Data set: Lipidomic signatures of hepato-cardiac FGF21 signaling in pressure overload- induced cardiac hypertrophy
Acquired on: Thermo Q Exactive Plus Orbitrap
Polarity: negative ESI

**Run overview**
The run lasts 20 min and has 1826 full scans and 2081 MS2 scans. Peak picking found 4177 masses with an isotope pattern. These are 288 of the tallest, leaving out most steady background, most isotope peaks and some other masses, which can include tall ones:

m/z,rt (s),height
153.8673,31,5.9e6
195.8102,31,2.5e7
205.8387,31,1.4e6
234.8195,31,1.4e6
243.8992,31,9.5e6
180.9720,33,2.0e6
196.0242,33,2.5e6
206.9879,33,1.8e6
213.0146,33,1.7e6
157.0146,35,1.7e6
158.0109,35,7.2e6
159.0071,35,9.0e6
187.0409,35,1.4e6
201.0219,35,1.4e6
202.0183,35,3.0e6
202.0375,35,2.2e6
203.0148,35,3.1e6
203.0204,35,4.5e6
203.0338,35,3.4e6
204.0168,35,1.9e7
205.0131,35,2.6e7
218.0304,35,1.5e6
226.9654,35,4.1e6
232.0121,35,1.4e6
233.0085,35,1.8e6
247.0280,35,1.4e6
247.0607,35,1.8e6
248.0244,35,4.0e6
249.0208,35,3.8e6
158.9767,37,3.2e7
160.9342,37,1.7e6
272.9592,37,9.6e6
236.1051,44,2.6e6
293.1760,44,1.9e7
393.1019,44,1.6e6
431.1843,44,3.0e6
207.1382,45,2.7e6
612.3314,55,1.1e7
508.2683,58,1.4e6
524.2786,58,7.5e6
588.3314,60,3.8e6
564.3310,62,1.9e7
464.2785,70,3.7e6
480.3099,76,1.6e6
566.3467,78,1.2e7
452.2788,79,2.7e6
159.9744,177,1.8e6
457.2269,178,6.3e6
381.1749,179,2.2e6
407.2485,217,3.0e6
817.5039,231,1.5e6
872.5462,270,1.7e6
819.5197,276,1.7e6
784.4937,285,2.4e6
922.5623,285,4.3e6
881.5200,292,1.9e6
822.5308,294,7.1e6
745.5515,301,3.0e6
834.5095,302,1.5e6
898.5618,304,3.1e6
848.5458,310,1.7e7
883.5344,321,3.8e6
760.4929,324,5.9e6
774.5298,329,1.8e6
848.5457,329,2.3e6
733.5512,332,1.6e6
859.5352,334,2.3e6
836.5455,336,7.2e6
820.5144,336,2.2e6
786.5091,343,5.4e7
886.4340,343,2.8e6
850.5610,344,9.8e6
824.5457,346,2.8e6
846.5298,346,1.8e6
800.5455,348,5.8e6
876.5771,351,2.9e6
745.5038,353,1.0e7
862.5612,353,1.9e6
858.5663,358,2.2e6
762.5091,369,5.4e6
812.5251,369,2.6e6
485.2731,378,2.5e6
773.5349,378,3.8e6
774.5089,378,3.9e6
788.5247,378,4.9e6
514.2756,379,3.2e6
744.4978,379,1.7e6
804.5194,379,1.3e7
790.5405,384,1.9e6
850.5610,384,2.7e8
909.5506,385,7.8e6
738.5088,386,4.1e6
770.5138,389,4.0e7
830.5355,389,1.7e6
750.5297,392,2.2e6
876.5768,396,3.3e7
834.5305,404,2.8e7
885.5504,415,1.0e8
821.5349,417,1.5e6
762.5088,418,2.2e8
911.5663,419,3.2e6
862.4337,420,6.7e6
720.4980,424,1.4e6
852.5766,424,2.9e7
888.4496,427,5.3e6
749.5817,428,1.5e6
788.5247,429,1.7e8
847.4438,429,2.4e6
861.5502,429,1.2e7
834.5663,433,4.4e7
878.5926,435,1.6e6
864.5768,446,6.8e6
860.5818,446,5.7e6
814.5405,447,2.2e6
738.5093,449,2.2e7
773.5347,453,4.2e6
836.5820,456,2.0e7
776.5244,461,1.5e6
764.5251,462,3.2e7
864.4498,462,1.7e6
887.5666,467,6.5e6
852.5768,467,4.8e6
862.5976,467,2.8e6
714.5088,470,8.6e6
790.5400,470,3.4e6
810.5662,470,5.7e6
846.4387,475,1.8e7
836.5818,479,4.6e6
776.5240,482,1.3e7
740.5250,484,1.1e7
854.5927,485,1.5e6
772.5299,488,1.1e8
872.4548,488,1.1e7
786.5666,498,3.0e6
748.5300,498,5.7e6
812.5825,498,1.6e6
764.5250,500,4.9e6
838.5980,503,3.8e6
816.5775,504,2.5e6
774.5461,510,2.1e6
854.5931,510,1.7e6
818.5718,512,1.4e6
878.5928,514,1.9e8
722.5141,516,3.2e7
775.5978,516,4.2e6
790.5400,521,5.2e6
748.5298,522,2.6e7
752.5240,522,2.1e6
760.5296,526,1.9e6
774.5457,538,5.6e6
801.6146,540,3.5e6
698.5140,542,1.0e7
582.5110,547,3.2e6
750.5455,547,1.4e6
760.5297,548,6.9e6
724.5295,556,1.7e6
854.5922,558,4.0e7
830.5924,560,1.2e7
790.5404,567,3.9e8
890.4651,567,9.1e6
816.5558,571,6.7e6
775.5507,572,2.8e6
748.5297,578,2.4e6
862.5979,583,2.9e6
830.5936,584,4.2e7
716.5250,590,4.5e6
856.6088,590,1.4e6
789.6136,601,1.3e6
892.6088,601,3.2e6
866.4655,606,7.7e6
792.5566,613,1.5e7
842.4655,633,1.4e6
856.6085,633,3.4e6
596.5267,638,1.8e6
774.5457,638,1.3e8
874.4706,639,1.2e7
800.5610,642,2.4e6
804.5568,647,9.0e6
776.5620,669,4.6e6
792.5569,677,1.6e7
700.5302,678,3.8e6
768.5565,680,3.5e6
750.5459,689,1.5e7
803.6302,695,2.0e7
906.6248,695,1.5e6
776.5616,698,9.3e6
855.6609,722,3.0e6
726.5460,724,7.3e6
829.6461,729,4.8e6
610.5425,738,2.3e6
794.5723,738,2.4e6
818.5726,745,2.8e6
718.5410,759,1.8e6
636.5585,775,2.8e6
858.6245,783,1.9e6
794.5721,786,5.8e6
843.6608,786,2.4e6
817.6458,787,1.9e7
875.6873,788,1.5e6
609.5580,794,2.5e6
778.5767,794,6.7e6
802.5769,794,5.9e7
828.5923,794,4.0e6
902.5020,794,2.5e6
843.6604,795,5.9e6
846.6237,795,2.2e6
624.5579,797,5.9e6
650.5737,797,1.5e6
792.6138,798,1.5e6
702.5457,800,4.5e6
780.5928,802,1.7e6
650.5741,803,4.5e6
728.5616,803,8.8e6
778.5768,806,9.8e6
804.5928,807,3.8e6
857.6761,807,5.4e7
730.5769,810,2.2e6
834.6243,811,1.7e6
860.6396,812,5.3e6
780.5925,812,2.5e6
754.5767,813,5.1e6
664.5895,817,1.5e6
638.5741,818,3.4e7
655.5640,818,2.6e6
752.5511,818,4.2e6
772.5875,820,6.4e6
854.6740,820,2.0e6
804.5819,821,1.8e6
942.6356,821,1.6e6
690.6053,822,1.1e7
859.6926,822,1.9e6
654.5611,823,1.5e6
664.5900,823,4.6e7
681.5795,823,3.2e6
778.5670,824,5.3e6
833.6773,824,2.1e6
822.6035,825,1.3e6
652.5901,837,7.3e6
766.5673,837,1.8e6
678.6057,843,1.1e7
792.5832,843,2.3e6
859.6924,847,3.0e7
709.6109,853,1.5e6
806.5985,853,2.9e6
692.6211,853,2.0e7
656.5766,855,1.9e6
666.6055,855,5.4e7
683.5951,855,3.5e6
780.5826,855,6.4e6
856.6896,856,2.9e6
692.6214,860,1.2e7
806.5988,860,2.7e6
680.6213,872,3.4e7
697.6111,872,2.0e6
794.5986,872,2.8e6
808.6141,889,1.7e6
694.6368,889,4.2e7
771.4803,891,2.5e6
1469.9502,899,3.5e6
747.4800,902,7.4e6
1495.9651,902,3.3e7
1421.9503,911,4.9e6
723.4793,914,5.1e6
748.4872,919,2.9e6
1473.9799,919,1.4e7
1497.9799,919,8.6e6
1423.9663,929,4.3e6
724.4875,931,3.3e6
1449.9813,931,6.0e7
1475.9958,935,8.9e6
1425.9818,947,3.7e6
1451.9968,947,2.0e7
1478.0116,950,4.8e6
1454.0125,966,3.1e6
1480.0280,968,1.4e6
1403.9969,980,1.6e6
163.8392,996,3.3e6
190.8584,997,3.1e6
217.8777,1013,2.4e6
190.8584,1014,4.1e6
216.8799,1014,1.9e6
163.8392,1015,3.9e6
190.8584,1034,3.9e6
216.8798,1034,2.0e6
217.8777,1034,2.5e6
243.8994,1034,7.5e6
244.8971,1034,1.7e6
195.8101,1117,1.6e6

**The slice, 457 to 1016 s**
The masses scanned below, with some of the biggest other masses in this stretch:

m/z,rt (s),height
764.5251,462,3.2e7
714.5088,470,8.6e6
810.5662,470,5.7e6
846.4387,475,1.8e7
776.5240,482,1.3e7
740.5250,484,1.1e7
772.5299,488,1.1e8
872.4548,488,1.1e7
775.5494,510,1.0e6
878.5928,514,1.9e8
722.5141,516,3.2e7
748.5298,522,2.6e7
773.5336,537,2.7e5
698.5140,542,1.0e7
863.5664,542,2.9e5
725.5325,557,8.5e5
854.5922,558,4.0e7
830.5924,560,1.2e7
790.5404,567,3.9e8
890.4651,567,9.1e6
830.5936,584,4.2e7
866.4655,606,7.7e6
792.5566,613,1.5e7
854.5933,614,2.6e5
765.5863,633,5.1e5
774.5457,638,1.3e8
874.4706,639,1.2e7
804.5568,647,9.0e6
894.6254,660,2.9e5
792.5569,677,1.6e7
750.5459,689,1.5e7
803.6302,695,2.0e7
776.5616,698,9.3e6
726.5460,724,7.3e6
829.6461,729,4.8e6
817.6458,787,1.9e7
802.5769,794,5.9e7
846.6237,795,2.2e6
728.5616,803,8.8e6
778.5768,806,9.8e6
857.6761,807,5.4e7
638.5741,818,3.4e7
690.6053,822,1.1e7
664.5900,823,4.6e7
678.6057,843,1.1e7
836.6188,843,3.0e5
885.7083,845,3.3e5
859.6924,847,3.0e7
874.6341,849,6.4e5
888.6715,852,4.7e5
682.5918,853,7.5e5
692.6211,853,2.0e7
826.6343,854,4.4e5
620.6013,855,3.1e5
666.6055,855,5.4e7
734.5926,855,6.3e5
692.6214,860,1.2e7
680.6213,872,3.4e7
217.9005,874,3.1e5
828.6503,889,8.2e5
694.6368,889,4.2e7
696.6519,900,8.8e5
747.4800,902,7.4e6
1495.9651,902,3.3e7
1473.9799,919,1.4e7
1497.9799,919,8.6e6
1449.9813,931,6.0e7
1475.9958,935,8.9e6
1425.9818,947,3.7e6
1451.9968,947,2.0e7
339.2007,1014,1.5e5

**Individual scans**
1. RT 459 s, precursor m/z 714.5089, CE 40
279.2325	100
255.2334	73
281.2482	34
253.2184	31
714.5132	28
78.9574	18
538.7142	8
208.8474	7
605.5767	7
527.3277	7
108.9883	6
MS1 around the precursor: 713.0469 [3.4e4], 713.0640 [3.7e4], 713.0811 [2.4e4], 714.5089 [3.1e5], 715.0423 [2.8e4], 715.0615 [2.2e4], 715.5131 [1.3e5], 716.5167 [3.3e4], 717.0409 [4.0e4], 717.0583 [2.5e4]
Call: Ion C39H73NO8P-, likely [M-H]- of C39H74NO8P; structure open.
Fragment ions:
  714.5132 C39H73NO8P- (precursor)
  281.2482 C18H33O2-
  279.2325 C18H31O2-
  255.2334 C16H31O2-

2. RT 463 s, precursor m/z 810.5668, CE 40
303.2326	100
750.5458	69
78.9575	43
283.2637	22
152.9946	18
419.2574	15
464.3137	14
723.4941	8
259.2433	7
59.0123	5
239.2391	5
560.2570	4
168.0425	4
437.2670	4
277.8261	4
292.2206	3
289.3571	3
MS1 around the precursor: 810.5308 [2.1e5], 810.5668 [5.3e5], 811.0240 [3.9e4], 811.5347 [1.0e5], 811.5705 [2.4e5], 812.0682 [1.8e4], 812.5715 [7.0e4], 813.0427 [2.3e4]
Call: Ion C45H81NO9P-, likely [M+HCOO]- of C44H80NO7P; structure open.
Fragment ions:
  750.5458 C43H77NO7P- (C2H4O2 lost)
  464.3137 C23H47NO6P-
  419.2574 C21H40O6P-
  303.2326 C20H31O2-
  283.2637 C18H35O2-
  259.2433 C19H31-
  168.0425 C4H11NO4P-

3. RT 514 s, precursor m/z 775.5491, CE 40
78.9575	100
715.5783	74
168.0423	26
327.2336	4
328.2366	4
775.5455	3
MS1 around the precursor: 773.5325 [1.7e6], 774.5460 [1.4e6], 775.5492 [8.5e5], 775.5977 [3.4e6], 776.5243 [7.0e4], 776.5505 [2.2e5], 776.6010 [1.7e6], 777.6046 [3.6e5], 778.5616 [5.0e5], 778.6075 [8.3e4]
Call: Composition C42H80O10P-; not identified further. A better scan would help confirm this. The spectrum may be mixed.

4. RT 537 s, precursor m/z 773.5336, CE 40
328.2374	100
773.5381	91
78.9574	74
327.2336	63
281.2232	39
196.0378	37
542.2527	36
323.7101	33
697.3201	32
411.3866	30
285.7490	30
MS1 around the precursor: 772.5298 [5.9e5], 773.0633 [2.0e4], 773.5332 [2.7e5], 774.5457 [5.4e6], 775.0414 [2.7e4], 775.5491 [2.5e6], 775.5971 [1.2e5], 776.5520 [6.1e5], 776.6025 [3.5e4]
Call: Composition C45H75NO7P-; not identified further. The selected precursor is its M+1 isotope peak.

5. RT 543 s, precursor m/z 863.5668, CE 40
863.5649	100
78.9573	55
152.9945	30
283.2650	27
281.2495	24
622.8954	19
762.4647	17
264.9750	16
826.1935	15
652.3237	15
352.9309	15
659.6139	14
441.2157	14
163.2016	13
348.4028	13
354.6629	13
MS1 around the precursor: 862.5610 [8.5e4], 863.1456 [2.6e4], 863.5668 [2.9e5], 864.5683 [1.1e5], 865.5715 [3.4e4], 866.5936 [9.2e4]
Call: Ion formula probably C45H84O13P-.

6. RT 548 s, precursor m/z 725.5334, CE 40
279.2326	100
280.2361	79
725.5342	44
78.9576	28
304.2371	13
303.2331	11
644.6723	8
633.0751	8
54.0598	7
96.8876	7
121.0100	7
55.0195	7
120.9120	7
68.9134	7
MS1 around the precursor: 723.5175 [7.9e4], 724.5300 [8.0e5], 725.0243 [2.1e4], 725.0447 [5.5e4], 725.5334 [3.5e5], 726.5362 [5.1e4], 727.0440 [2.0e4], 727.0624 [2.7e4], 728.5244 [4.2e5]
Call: Composition C41H75NO7P-; not identified further. The selected precursor is its M+1 isotope peak.

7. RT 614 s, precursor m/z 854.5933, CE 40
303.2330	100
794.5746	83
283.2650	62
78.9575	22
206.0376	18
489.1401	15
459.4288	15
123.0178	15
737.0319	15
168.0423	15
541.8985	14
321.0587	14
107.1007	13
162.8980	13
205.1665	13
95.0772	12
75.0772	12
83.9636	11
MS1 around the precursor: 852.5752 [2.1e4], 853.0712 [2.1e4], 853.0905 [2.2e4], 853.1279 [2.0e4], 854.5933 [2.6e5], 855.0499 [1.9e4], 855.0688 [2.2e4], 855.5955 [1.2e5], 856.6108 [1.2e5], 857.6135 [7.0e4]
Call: [M+HCOO]- of PC 38:4, C46H84NO8P.

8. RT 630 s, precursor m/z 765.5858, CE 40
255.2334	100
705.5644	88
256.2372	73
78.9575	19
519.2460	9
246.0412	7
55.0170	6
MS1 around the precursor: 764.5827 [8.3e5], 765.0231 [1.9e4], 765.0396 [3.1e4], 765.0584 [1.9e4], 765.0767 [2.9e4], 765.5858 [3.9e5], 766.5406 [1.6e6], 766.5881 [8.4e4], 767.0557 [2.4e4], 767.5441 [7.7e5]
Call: Composition C41H83NO9P-; not identified further. The selected precursor is its M+1 isotope peak.

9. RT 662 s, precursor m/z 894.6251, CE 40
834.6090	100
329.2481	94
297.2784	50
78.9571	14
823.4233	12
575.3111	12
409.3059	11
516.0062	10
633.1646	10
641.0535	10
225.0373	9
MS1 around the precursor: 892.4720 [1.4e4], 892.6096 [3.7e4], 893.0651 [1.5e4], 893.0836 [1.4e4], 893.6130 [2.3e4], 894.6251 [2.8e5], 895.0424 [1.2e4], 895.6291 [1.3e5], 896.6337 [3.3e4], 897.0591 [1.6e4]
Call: Composition C50H89NO10P-; not identified further.

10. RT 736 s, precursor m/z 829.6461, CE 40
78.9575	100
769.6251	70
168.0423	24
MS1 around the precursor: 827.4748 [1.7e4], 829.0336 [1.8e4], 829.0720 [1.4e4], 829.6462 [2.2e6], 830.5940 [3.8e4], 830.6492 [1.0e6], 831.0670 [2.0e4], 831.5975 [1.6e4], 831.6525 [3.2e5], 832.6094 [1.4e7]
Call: Composition C46H90N2O8P-; not identified further. Much of the strong signal is not assigned to this ion.

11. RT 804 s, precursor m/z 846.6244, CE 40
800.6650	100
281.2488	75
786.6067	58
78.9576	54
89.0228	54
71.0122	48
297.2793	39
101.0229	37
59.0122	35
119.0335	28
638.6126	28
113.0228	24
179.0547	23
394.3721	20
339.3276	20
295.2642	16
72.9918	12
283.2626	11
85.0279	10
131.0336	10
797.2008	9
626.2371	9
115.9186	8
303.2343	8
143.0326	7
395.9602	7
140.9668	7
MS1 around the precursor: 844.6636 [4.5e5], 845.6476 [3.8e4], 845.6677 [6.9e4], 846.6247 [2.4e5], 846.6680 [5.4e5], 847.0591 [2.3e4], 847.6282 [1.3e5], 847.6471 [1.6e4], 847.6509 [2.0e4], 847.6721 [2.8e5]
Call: Composition C46H89NO10P-; not identified further. A better scan would help confirm this. The spectrum may be mixed.

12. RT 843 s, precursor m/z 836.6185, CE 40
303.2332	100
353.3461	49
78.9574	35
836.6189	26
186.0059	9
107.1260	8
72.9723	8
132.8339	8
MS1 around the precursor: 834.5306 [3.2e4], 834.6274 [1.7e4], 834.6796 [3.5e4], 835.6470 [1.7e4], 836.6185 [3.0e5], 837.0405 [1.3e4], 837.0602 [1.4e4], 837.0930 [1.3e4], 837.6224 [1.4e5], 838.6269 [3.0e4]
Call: Ion C48H87NO8P-, likely [M-H]- of C48H88NO8P; structure open.
Fragment ions:
  836.6189 C48H87NO8P- (precursor)
  303.2332 C20H31O2-

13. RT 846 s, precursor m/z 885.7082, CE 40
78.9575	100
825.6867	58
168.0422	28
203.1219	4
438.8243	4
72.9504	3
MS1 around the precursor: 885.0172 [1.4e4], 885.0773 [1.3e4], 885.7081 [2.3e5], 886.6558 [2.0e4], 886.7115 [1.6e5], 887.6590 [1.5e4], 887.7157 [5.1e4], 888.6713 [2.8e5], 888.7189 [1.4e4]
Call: Fragments are those of a sphingomyelin. Mass fits SM 44:2;O2, C49H97N2O6P, as [M+HCOO]-. Sum composition; the individual chains are not resolved.
Fragment ions:
  825.6867 C48H94N2O6P- (C2H4O2 lost)
  168.0422 C4H11NO4P-

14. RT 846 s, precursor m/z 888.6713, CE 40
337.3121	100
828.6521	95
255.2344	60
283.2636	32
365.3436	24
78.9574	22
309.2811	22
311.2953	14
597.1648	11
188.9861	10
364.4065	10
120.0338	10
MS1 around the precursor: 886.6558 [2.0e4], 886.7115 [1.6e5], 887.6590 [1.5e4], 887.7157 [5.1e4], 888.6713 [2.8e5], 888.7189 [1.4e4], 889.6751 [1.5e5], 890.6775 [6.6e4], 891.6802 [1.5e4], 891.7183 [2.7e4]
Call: Level 3: PC 40:1 | C48H94NO8P | [M+HCOO]-. Sum composition; the individual chains are not resolved.
Fragment ions:
  311.2953 C20H39O2-
  283.2636 C18H35O2-

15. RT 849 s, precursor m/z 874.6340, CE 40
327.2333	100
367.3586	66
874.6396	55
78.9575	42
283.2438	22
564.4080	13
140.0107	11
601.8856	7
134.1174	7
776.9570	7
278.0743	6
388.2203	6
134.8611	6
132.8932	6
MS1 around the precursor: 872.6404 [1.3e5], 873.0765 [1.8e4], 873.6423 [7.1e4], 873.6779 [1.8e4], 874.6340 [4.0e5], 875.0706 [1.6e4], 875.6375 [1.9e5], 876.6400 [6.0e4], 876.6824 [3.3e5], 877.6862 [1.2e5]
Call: Lipid: PE 22:6_24:0 (C51H90NO8P, [M-H]-).
Fragment ions:
  874.6396 C51H89NO8P- (precursor)
  367.3586 C24H47O2-
  327.2333 C22H31O2-
  283.2438 C21H31-
  140.0107 C2H7NO4P-

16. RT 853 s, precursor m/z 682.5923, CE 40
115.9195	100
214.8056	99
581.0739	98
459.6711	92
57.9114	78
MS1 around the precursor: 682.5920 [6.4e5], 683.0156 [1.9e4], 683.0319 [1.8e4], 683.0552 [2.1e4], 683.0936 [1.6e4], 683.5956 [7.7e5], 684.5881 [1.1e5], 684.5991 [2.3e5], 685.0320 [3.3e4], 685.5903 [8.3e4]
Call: Likely inorganic or metal-containing ion.

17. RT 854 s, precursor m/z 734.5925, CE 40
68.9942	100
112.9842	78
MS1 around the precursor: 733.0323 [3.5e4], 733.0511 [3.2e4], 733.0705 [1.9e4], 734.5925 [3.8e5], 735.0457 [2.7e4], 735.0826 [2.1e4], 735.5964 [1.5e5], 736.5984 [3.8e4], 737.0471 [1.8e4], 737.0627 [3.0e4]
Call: Composition C42H81NNaO7-; not identified further. This ion alone may not settle the call. Much of the strong signal is not assigned to this ion.

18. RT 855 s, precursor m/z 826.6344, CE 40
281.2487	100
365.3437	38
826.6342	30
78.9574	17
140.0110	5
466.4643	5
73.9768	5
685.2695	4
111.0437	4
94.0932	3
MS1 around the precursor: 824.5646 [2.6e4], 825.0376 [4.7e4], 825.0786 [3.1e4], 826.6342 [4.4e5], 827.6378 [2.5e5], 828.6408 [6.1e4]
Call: The fragments point to phosphatidylethanolamine: PE 18:1_24:1, C47H90NO8P, [M-H]-.
Fragment ions:
  826.6342 C47H89NO8P- (precursor)
  281.2487 C18H33O2-
  140.0110 C2H7NO4P-

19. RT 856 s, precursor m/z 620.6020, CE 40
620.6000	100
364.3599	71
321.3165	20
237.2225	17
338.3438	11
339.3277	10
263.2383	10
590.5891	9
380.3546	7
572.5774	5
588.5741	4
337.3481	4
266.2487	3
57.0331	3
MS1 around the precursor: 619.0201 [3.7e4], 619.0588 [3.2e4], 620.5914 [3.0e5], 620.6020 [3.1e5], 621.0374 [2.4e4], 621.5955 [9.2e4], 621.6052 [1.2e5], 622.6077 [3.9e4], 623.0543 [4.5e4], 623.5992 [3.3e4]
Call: Tentatively the lipid Cer 40:1;O2 (C40H79NO3, [M-H]-). The spectrum may be mixed.

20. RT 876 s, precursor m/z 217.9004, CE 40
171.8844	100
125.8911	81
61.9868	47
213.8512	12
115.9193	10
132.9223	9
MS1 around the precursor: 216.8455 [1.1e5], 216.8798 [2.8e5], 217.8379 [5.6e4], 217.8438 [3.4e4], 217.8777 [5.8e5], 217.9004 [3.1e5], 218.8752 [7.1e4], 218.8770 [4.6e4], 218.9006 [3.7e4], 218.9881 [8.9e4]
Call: Likely inorganic or metal-containing ion. The spectrum may be mixed.

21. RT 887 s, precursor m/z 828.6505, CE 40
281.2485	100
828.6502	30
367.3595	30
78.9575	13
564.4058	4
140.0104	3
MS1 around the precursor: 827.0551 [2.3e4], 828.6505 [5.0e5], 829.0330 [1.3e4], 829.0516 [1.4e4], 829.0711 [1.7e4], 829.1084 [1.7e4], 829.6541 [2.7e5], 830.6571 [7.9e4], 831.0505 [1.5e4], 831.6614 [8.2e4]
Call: [M-H]- of PE 18:1_24:0, C47H92NO8P (rule-based lipid annotation). Double-bond positions are not determined.
Fragment ions:
  828.6502 C47H91NO8P- (precursor)
  281.2485 C18H33O2-

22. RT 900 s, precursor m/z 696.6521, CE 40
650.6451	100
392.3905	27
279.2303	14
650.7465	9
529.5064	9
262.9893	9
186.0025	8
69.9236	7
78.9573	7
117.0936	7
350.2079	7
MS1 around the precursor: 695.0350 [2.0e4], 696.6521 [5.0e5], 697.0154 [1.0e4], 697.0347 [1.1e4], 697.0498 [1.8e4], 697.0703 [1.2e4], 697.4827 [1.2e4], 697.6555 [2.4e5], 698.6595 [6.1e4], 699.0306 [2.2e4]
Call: Composition C43H86NO5-; not identified further.
Fragment ions:
  650.6451 C42H84NO3- (CH2O2 lost)
  392.3905 C26H50NO-

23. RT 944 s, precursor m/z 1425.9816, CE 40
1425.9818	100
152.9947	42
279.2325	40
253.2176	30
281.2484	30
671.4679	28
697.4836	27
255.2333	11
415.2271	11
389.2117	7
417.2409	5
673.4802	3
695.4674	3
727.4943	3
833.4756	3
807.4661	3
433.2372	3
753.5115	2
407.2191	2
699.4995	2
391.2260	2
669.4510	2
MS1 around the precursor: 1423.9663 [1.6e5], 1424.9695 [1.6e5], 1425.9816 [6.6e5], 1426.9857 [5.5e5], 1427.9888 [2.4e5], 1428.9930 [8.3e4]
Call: Ion formula probably C79H143O17P2-. Likely class: Glycerophospholipids.
Fragment ions:
  1425.9818 C79H143O17P2- (precursor)
  433.2372 C28H33O4-
  417.2409 C21H38O6P-
  415.2271 C28H31O3-
  407.2191 C19H36O7P-
  391.2260 C19H36O6P-
  389.2117 C26H29O3-
  281.2484 C18H33O2-
  279.2325 C18H31O2-
  255.2333 C16H31O2-
  253.2176 C16H29O2-

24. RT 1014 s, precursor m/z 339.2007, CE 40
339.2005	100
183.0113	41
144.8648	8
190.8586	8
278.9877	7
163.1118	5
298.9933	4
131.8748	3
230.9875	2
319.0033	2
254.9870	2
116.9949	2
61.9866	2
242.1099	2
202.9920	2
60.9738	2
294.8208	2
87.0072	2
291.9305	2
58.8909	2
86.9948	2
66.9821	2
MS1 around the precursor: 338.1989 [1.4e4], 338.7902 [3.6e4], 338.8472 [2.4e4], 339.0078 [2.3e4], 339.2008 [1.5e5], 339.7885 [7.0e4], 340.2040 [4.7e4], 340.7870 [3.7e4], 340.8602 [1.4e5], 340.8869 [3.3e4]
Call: Ion C19H31O3S-, likely [M-H]- of C19H32O3S; structure open.
Fragment ions:
  339.2005 C19H31O3S- (precursor)
  183.0113 C8H7O3S-
  163.1118 C11H15O-
Ranked candidates for C19H32O3S [M-H]-:
  4-tridecan-3-ylbenzenesulfonic acid, CCCCCCCCCCC(CC)c1ccc(S(=O)(=O)O)cc1 (7%)
  4-tridecan-5-ylbenzenesulfonic acid, CCCCCCCCC(CCCC)c1ccc(S(=O)(=O)O)cc1 (5%)
  4-tridecan-7-ylbenzenesulfonic acid, CCCCCCC(CCCCCC)c1ccc(S(=O)(=O)O)cc1 (3%)
  something else (85%)

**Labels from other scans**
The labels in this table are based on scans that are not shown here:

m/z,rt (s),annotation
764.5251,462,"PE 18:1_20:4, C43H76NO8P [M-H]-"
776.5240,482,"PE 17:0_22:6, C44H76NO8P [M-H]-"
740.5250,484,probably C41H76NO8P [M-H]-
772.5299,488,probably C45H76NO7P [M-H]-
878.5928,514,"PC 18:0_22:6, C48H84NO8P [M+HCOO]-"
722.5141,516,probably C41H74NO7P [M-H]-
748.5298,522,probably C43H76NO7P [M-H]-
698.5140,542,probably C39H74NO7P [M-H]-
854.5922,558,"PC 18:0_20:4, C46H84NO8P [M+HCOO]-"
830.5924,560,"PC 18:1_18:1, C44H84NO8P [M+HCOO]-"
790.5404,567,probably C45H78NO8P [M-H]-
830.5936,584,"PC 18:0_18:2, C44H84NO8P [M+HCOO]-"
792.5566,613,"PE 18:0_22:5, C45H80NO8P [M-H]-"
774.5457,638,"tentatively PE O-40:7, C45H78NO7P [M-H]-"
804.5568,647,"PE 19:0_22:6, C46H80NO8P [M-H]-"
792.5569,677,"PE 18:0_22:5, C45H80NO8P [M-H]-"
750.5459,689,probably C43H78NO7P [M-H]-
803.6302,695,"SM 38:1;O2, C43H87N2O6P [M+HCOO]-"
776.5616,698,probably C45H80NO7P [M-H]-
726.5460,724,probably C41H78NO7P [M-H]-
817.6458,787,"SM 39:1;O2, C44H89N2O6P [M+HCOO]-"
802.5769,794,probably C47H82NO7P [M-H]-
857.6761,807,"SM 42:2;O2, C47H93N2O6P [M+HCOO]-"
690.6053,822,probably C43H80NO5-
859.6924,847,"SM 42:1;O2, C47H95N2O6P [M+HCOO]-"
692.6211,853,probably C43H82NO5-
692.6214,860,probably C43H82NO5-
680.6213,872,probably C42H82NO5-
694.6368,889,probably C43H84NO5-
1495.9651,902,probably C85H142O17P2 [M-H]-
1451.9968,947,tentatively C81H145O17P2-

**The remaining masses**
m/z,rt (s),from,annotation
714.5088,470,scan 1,probably C39H74NO8P [M-H]-
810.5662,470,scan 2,probably C44H80NO7P [M+HCOO]-
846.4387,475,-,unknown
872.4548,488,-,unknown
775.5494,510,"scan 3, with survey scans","probably an isotope peak of 774.5461, and not the ion that its scan alone suggests"
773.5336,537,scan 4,perhaps an isotope peak of C45H75NO7P-
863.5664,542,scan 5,tentatively C45H84O13P-
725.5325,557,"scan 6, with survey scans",probably an isotope peak of 724.5295
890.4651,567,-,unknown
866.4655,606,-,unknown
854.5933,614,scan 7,"likely PC 38:4, C46H84NO8P [M+HCOO]-"
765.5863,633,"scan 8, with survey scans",probably an isotope peak of 764.5828
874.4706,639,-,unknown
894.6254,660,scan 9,probably C50H89NO10P-
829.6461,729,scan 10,probably C46H90N2O8P- (the spectrum may be mixed)
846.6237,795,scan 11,probably C46H89NO10P- (the spectrum may be mixed)
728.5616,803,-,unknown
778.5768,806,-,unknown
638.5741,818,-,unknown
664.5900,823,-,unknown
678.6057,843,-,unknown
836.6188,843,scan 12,probably C48H88NO8P [M-H]-
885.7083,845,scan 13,"SM 44:2;O2, C49H97N2O6P [M+HCOO]-"
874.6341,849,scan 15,"PE 22:6_24:0, C51H90NO8P [M-H]-"
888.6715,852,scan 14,"PC 40:1, C48H94NO8P [M+HCOO]-"
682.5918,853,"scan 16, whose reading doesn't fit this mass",unknown
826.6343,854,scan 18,"PE 18:1_24:1, C47H90NO8P [M-H]-"
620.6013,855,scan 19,"tentatively Cer 40:1;O2, C40H79NO3 [M-H]- (the spectrum may be mixed)"
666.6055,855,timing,probably [M+HCOO]- of the molecule that gives 620.6013 (tentatively Cer 40:1;O2)
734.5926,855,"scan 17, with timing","probably C42H81NNaO7- (the spectrum may be mixed), though it may just be [M+CF3COO]- of the molecule that gives 620.6013 (tentatively Cer 40:1;O2)"
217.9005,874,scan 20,probably an inorganic or metal-containing ion
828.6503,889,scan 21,"PE 18:1_24:0, C47H92NO8P [M-H]-"
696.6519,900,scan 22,C43H86NO5-
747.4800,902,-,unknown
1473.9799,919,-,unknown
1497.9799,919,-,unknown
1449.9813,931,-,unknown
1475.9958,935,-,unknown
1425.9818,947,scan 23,tentatively C79H143O17P2-
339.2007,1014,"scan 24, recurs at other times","probably C19H32O3S [M-H]- (perhaps background, or a peak's tail)"

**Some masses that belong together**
- At 855 s, 2 masses probably come from one molecule, tentatively Cer 40:1;O2 (C40H79NO3): 620.6013 [M-H]- and 666.6055 [M+HCOO]-.